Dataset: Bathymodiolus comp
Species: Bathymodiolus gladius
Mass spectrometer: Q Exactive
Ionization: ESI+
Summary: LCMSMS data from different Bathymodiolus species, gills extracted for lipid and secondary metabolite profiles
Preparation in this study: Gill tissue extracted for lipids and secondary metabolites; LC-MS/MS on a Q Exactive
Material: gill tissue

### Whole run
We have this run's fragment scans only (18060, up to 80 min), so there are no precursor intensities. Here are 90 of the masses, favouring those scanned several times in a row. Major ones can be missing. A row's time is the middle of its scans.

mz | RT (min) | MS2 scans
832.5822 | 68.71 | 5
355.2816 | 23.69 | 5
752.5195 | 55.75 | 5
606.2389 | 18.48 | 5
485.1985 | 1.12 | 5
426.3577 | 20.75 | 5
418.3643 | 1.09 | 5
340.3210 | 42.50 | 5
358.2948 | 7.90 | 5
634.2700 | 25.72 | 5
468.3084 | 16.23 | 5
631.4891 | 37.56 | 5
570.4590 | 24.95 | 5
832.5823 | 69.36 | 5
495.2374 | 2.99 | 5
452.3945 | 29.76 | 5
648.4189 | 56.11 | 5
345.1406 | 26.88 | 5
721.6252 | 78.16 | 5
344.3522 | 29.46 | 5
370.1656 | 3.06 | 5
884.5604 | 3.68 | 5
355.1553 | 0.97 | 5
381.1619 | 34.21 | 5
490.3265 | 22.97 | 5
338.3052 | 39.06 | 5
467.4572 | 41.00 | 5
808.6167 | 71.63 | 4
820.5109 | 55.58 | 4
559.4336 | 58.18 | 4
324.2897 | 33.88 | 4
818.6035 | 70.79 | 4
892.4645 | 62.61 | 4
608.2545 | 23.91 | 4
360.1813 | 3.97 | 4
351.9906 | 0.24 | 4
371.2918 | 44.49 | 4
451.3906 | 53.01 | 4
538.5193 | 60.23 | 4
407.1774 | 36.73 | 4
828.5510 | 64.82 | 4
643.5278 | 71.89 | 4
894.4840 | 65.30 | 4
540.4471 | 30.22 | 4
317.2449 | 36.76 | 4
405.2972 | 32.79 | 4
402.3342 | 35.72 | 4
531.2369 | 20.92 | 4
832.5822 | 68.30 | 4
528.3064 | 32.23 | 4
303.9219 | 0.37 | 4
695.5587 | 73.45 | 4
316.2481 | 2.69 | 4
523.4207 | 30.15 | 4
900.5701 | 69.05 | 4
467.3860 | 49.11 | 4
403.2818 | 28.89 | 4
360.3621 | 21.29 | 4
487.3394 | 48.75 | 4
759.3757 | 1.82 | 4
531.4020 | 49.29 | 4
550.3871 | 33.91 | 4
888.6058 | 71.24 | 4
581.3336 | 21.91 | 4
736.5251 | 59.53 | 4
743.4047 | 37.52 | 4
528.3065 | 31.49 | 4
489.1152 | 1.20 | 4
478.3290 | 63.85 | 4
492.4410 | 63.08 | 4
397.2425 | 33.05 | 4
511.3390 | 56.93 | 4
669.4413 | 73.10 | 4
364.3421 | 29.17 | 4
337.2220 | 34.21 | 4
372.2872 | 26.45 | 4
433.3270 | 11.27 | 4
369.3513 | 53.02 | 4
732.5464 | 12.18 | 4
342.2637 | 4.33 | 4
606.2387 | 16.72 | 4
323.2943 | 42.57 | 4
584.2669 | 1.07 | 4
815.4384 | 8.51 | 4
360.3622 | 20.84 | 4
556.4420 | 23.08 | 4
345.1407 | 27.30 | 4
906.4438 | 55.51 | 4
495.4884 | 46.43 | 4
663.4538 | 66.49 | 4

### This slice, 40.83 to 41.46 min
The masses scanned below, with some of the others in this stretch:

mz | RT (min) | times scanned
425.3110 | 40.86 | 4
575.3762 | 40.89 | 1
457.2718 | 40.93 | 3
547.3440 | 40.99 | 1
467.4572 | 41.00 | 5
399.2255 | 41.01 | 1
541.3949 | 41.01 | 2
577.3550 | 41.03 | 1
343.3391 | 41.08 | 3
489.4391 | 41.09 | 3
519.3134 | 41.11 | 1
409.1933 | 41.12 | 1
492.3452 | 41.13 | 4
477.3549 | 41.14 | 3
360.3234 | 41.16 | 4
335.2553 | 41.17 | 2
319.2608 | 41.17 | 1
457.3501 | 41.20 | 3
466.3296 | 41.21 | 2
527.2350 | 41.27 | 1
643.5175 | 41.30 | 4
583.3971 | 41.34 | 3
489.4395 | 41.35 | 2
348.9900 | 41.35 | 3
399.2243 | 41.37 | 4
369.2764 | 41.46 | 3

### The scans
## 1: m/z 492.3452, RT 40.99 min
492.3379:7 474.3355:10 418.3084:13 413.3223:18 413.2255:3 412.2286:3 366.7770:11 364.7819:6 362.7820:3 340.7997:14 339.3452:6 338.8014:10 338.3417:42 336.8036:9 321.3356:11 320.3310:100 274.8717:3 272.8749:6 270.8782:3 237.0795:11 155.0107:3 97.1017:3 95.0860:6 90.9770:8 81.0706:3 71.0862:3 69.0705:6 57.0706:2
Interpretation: Composition C25H51NO6P+; not identified further.

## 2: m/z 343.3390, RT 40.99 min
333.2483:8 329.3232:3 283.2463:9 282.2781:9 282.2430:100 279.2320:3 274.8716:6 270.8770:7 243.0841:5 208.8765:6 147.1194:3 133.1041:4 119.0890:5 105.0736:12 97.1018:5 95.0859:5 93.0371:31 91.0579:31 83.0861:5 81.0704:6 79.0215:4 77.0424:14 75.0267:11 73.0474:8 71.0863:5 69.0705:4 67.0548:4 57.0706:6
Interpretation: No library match. No confident formula. By mass alone: 97.1018 C7H13+, 81.0704 C6H9+.

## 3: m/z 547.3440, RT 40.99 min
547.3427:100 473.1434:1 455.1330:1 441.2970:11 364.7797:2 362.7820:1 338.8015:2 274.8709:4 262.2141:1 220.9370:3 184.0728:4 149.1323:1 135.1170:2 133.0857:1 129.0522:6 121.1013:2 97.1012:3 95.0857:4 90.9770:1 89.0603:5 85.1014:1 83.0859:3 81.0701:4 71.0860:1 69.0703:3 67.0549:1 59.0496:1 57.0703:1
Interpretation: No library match. No confident formula. By mass alone: 135.1170 C10H15+, 121.1013 C9H13+, 97.1012 C7H13+, 95.0857 C7H11+, 89.0603 C4H9O2+, 85.1014 C6H13+, 83.0859 C6H11+, 81.0701 C6H9+, 71.0860 C5H11+, 69.0703 C5H9+, 67.0549 C5H7+, 59.0496 C3H7O+, 57.0703 C4H9+.

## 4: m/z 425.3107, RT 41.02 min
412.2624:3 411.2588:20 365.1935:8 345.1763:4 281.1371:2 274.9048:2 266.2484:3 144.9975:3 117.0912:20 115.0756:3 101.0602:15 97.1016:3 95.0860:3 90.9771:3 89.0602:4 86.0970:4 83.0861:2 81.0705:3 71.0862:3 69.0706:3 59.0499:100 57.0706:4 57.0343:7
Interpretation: Likely PPG (7), CC(O)COC(C)COC(C)COC(C)COC(C)COC(C)COC(C)CO or a close isomer (C21H44O8, [M+H]+). Confidence 0.85. Class: Organooxygen compounds.
Annotated peaks:
- 57.0343 C3H5O+
- 57.0706 C4H9+
- 59.0499 C3H7O+
- 89.0602 C4H9O2+
- 101.0602 C5H9O2+
- 117.0912 C6H13O2+
Ranked candidates for C21H44O8 [M+H]+:
- PPG (7), CC(O)COC(C)COC(C)COC(C)COC(C)COC(C)COC(C)CO, p=33%
- CC(O)COCC(C)OCC(C)OCC(C)OCC(C)OCC(C)OCC(C)O, p=6%
- not listed, p=61%

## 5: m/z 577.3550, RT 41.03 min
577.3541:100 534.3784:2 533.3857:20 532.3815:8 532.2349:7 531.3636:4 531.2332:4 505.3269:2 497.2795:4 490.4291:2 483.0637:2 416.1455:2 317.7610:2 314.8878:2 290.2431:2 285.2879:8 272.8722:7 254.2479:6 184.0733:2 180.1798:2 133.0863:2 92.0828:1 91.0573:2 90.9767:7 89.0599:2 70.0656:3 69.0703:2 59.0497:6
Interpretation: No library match. No confident formula. By mass alone: 133.0863 C6H13O3+, 89.0599 C4H9O2+, 70.0656 C4H8N+, 69.0703 C5H9+, 59.0497 C3H7O+.

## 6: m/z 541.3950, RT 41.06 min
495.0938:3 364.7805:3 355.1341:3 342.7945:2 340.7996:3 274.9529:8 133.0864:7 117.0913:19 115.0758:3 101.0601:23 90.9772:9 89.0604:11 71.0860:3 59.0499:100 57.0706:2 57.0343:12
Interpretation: [M+H]+ of C27H56O10; best candidate, uncertain: PPG (9), CC(O)COC(C)COC(C)COC(C)COC(C)COC(C)COC(C)COC(C)COC(C)CO. Confidence 0.63. Class: Organooxygen compounds.
Annotated peaks:
- 57.0343 C3H5O+
- 59.0499 C3H7O+
- 89.0604 C4H9O2+
- 101.0601 C5H9O2+
- 117.0913 C6H13O2+
- 133.0864 C6H13O3+
Ranked candidates for C27H56O10 [M+H]+:
- PPG (9), CC(O)COC(C)COC(C)COC(C)COC(C)COC(C)COC(C)COC(C)COC(C)CO, p=63%
- not listed, p=37%

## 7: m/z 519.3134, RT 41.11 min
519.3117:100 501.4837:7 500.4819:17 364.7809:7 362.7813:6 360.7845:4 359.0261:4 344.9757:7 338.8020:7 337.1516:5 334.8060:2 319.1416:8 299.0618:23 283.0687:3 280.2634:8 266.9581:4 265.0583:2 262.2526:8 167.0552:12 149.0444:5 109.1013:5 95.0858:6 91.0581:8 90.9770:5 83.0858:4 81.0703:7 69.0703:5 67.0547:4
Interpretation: Reads as siloxane background ion. A better scan would help confirm this. Confidence 0.93.

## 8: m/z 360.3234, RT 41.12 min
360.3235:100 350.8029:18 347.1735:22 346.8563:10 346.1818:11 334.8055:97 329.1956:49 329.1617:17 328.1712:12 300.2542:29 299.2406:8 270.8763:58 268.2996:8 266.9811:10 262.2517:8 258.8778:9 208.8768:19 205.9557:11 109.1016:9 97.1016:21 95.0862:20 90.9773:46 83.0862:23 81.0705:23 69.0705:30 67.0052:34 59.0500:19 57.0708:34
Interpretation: Ion formula probably C22H43NNaO+. This ion alone may not settle the call.

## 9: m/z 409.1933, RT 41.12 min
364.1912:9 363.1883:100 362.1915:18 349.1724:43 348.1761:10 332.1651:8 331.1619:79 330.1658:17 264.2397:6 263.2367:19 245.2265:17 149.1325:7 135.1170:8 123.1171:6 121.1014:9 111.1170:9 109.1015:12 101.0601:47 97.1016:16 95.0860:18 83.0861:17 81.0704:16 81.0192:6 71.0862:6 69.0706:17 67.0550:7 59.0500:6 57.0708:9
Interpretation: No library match. No confident formula. Mass differences fit CH2O2 to 363.1883, C2H4O2 to 349.1724. By mass alone: 149.1325 C11H17+, 135.1170 C10H15+, 123.1171 C9H15+, 121.1014 C9H13+, 111.1170 C8H15+, 109.1015 C8H13+, 101.0601 C5H9O2+, 97.1016 C7H13+, 95.0860 C7H11+, 83.0861 C6H11+, 81.0704 C6H9+, 71.0862 C5H11+, 69.0706 C5H9+.

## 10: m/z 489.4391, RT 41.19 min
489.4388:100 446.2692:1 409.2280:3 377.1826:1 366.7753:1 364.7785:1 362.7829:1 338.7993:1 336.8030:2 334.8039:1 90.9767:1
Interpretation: Composition C29H58N2NaO2+; not identified further. This ion alone may not settle the call.

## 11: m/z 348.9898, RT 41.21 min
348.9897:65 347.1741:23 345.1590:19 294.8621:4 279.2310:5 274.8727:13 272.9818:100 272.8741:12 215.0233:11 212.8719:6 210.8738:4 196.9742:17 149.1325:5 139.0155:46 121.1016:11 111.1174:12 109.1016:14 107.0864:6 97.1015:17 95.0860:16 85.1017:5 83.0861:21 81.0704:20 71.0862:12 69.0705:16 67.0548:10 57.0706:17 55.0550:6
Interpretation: C9H18Cl3NaO4P+; most likely C9H18Cl3O4P as [M+Na]+. No structure assigned.

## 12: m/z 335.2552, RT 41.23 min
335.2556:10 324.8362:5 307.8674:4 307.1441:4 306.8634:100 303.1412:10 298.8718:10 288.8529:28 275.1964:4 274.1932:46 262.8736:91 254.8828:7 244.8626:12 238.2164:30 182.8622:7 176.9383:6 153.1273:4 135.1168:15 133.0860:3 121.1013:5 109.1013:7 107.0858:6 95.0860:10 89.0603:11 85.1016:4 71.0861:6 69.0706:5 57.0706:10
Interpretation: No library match. No confident formula. By mass alone: 135.1168 C10H15+, 121.1013 C9H13+, 109.1013 C8H13+, 107.0858 C8H11+, 95.0860 C7H11+, 89.0603 C4H9O2+, 71.0861 C5H11+.

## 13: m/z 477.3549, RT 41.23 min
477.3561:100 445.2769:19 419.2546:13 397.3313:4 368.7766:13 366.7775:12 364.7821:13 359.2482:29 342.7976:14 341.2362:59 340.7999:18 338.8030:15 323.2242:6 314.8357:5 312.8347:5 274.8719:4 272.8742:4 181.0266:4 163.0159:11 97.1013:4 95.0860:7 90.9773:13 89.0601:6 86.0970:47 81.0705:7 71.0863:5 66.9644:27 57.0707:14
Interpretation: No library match. No confident formula. By mass alone: 97.1013 C7H13+, 95.0860 C7H11+, 89.0601 C4H9O2+, 86.0970 C5H12N+, 81.0705 C6H9+.

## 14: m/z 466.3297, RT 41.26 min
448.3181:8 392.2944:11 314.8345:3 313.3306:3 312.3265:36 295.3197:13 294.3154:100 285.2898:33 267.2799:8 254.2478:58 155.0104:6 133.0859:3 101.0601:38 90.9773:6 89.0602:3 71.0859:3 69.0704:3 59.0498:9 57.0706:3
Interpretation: Composition C23H49NO6P+; not identified further.

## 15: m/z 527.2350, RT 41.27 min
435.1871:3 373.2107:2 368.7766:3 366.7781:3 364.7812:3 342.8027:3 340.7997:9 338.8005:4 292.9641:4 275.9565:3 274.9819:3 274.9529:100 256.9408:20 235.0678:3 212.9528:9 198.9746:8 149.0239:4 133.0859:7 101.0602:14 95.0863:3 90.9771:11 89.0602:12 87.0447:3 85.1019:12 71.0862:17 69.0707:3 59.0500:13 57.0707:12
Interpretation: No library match. No confident formula. By mass alone: 133.0859 C6H13O3+, 101.0602 C5H9O2+, 89.0602 C4H9O2+, 85.1019 C6H13+, 71.0862 C5H11+.

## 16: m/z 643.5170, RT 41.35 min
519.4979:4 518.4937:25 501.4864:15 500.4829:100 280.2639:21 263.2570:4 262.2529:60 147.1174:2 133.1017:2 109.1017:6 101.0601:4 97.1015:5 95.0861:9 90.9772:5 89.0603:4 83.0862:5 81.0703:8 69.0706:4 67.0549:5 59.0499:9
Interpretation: [M+H]+ of C36H71N2O5P; a weak lead is CCCCCCCCCC=CCCC=CC(O)C(COP(=O)(O)CCN)NC(=O)CCCCCCCCCCCCCCC or something close to it. Confidence 0.52. Class: Sphingolipids.
Annotated peaks:
- 59.0499 C3H7O+
- 67.0549 C5H7+
- 69.0706 C5H9+
- 81.0703 C6H9+
- 83.0862 C6H11+
- 95.0861 C7H11+
- 97.1015 C7H13+
- 109.1017 C8H13+
- 262.2529 C18H32N+
- 280.2639 C18H34NO+
- 500.4829 C34H62NO+
- 518.4937 C34H64NO2+ (loss of C2H8NO3P)
Ranked candidates for C36H71N2O5P [M+H]+:
- CCCCCCCCCC=CCCC=CC(O)C(COP(=O)(O)CCN)NC(=O)CCCCCCCCCCCCCCC, p=38%
- not listed, p=62%

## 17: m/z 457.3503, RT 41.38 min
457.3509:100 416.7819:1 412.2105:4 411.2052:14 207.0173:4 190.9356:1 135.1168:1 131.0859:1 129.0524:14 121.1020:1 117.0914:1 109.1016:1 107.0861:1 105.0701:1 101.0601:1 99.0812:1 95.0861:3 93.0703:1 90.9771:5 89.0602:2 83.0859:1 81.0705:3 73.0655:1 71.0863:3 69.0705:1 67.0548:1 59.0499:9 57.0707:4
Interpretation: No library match. No confident formula. By mass alone: 135.1168 C10H15+, 131.0859 C10H11+, 121.1020 C9H13+, 117.0914 C6H13O2+, 109.1016 C8H13+, 107.0861 C8H11+, 105.0701 C8H9+, 101.0601 C5H9O2+, 99.0812 C6H11O+, 95.0861 C7H11+, 93.0703 C7H9+, 89.0602 C4H9O2+, 83.0859 C6H11+, 81.0705 C6H9+, 69.0705 C5H9+, 67.0548 C5H7+.

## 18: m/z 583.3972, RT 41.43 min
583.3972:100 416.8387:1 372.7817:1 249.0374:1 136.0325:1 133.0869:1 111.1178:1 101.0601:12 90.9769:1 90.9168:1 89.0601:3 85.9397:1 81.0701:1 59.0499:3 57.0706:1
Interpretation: C34H56NaO6+; most likely C34H56O6 as [M+Na]+. No structure assigned. This ion alone may not settle the call. Confidence 0.89.
Annotated peaks:
- 57.0706 C4H9+
- 59.0499 C3H7O+
- 81.0701 C6H9+
- 101.0601 C5H9O2+
- 111.1178 C8H15+
- 249.0374 C10H10NaO6+
- 583.3972 C34H56NaO6+ precursor

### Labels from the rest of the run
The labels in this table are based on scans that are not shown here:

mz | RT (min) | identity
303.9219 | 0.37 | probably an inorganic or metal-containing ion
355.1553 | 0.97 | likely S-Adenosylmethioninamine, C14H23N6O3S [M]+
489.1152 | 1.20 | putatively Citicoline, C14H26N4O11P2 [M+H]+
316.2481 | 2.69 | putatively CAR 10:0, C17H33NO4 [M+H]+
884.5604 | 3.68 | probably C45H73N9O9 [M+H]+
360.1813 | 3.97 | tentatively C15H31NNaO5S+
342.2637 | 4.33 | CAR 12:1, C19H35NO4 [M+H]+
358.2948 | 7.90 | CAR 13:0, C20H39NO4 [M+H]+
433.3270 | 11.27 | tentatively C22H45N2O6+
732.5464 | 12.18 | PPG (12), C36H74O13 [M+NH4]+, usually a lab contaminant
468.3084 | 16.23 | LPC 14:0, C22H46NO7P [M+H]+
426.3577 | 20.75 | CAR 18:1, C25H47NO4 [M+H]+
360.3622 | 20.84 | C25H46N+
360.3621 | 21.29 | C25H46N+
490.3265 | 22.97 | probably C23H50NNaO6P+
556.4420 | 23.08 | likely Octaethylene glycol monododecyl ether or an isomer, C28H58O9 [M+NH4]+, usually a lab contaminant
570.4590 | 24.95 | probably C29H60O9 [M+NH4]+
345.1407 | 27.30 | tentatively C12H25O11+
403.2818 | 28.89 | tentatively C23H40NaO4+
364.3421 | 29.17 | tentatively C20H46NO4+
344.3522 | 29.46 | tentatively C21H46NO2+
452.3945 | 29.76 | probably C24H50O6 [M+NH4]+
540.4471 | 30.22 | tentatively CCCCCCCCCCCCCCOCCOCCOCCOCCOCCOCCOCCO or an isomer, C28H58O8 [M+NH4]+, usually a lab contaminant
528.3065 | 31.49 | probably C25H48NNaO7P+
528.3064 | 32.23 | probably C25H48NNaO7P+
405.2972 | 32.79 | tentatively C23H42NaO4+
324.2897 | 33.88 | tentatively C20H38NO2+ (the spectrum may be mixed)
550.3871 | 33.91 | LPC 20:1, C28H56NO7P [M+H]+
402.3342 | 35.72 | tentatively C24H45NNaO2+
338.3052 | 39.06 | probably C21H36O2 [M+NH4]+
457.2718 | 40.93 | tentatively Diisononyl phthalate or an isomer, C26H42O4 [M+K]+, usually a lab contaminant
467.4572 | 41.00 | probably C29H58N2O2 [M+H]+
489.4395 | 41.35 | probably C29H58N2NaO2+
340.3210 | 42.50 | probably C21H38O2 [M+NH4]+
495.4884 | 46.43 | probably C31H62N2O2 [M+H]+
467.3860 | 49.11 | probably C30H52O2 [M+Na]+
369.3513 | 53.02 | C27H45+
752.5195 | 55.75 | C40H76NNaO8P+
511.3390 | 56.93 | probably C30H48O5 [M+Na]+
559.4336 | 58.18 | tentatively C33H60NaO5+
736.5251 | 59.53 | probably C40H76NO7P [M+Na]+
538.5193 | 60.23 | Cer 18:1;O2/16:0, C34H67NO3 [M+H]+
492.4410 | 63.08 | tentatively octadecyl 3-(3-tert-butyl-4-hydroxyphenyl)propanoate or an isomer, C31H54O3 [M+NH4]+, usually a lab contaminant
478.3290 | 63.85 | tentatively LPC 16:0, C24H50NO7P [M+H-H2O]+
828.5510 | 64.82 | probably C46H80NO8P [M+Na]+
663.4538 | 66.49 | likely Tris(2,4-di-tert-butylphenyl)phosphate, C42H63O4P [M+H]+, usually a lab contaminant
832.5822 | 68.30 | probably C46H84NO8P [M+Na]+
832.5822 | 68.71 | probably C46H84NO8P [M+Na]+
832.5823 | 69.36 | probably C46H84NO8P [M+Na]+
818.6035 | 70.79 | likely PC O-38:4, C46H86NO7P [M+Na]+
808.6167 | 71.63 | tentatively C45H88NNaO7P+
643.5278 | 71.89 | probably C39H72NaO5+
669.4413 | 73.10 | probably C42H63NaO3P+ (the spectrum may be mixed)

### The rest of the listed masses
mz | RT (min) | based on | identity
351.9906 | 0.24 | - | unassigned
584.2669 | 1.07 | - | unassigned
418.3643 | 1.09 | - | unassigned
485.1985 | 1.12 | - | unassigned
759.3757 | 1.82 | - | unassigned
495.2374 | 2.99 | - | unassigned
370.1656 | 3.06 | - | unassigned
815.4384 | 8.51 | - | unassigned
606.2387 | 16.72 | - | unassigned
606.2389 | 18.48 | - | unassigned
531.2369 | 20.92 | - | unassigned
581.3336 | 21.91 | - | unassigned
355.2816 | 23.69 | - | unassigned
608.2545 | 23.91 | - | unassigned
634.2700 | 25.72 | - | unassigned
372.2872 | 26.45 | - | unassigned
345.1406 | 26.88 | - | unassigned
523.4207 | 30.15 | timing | probably [M+H]+ of the molecule that gives 540.4471 (tentatively CCCCCCCCCCCCCCOCCOCCOCCOCCOCCOCCOCCO or an isomer), usually a lab contaminant
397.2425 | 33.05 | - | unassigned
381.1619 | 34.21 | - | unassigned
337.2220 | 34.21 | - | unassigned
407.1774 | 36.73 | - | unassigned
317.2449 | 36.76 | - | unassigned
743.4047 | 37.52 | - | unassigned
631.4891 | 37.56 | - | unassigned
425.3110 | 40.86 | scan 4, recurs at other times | likely PPG (7) or an isomer, C21H44O8 [M+H]+, usually a lab contaminant (perhaps background, or a peak's tail)
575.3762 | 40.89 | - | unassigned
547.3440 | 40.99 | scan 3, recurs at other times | unassigned (perhaps background, or a peak's tail)
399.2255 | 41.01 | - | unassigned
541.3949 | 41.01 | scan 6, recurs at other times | tentatively PPG (9), C27H56O10 [M+H]+, usually a lab contaminant (perhaps background, or a peak's tail)
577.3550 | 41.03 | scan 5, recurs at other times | unassigned (perhaps background, or a peak's tail)
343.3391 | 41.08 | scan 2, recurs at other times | unassigned (perhaps background, or a peak's tail)
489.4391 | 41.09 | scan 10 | probably C29H58N2NaO2+
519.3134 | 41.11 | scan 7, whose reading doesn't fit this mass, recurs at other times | unassigned (perhaps background, or a peak's tail)
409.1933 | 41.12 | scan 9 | unassigned
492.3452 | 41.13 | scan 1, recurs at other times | probably C25H51NO6P+ (perhaps background, or a peak's tail)
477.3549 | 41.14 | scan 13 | unassigned
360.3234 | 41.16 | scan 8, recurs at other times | tentatively C22H43NNaO+ (perhaps background, or a peak's tail)
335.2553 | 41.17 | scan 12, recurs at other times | unassigned (perhaps background, or a peak's tail)
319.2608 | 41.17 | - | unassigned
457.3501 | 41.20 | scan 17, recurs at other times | unassigned (perhaps background, or a peak's tail)
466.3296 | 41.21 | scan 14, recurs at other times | probably C23H49NO6P+ (perhaps background, or a peak's tail)
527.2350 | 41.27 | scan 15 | unassigned
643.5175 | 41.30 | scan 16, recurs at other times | tentatively CCCCCCCCCC=CCCC=CC(O)C(COP(=O)(O)CCN)NC(=O)CCCCCCCCCCCCCCC or an isomer, C36H71N2O5P [M+H]+ (perhaps background, or a peak's tail)
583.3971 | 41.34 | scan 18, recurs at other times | probably C34H56O6 [M+Na]+ (perhaps background, or a peak's tail)
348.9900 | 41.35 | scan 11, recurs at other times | probably C9H18Cl3O4P [M+Na]+ (perhaps background, or a peak's tail)
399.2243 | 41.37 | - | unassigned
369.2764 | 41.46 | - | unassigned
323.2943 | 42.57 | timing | probably [M+H]+ of the molecule that gives 340.3210 (C21H38O2)
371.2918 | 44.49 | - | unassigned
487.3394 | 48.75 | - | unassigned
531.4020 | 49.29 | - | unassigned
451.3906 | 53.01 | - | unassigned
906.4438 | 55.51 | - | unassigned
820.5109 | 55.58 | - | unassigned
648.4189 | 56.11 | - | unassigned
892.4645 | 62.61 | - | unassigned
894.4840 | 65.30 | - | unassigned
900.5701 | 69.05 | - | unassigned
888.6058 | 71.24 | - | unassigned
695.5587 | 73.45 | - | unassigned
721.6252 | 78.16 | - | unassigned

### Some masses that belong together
- At 30.22 min, 2 masses probably come from one molecule, tentatively CCCCCCCCCCCCCCOCCOCCOCCOCCOCCOCCOCCO or an isomer (C28H58O8), usually a lab contaminant: 540.4471 [M+NH4]+ and 523.4207 [M+H]+.
- At 42.50 min, 2 masses probably come from one molecule, C21H38O2: 340.3210 [M+NH4]+ and 323.2943 [M+H]+.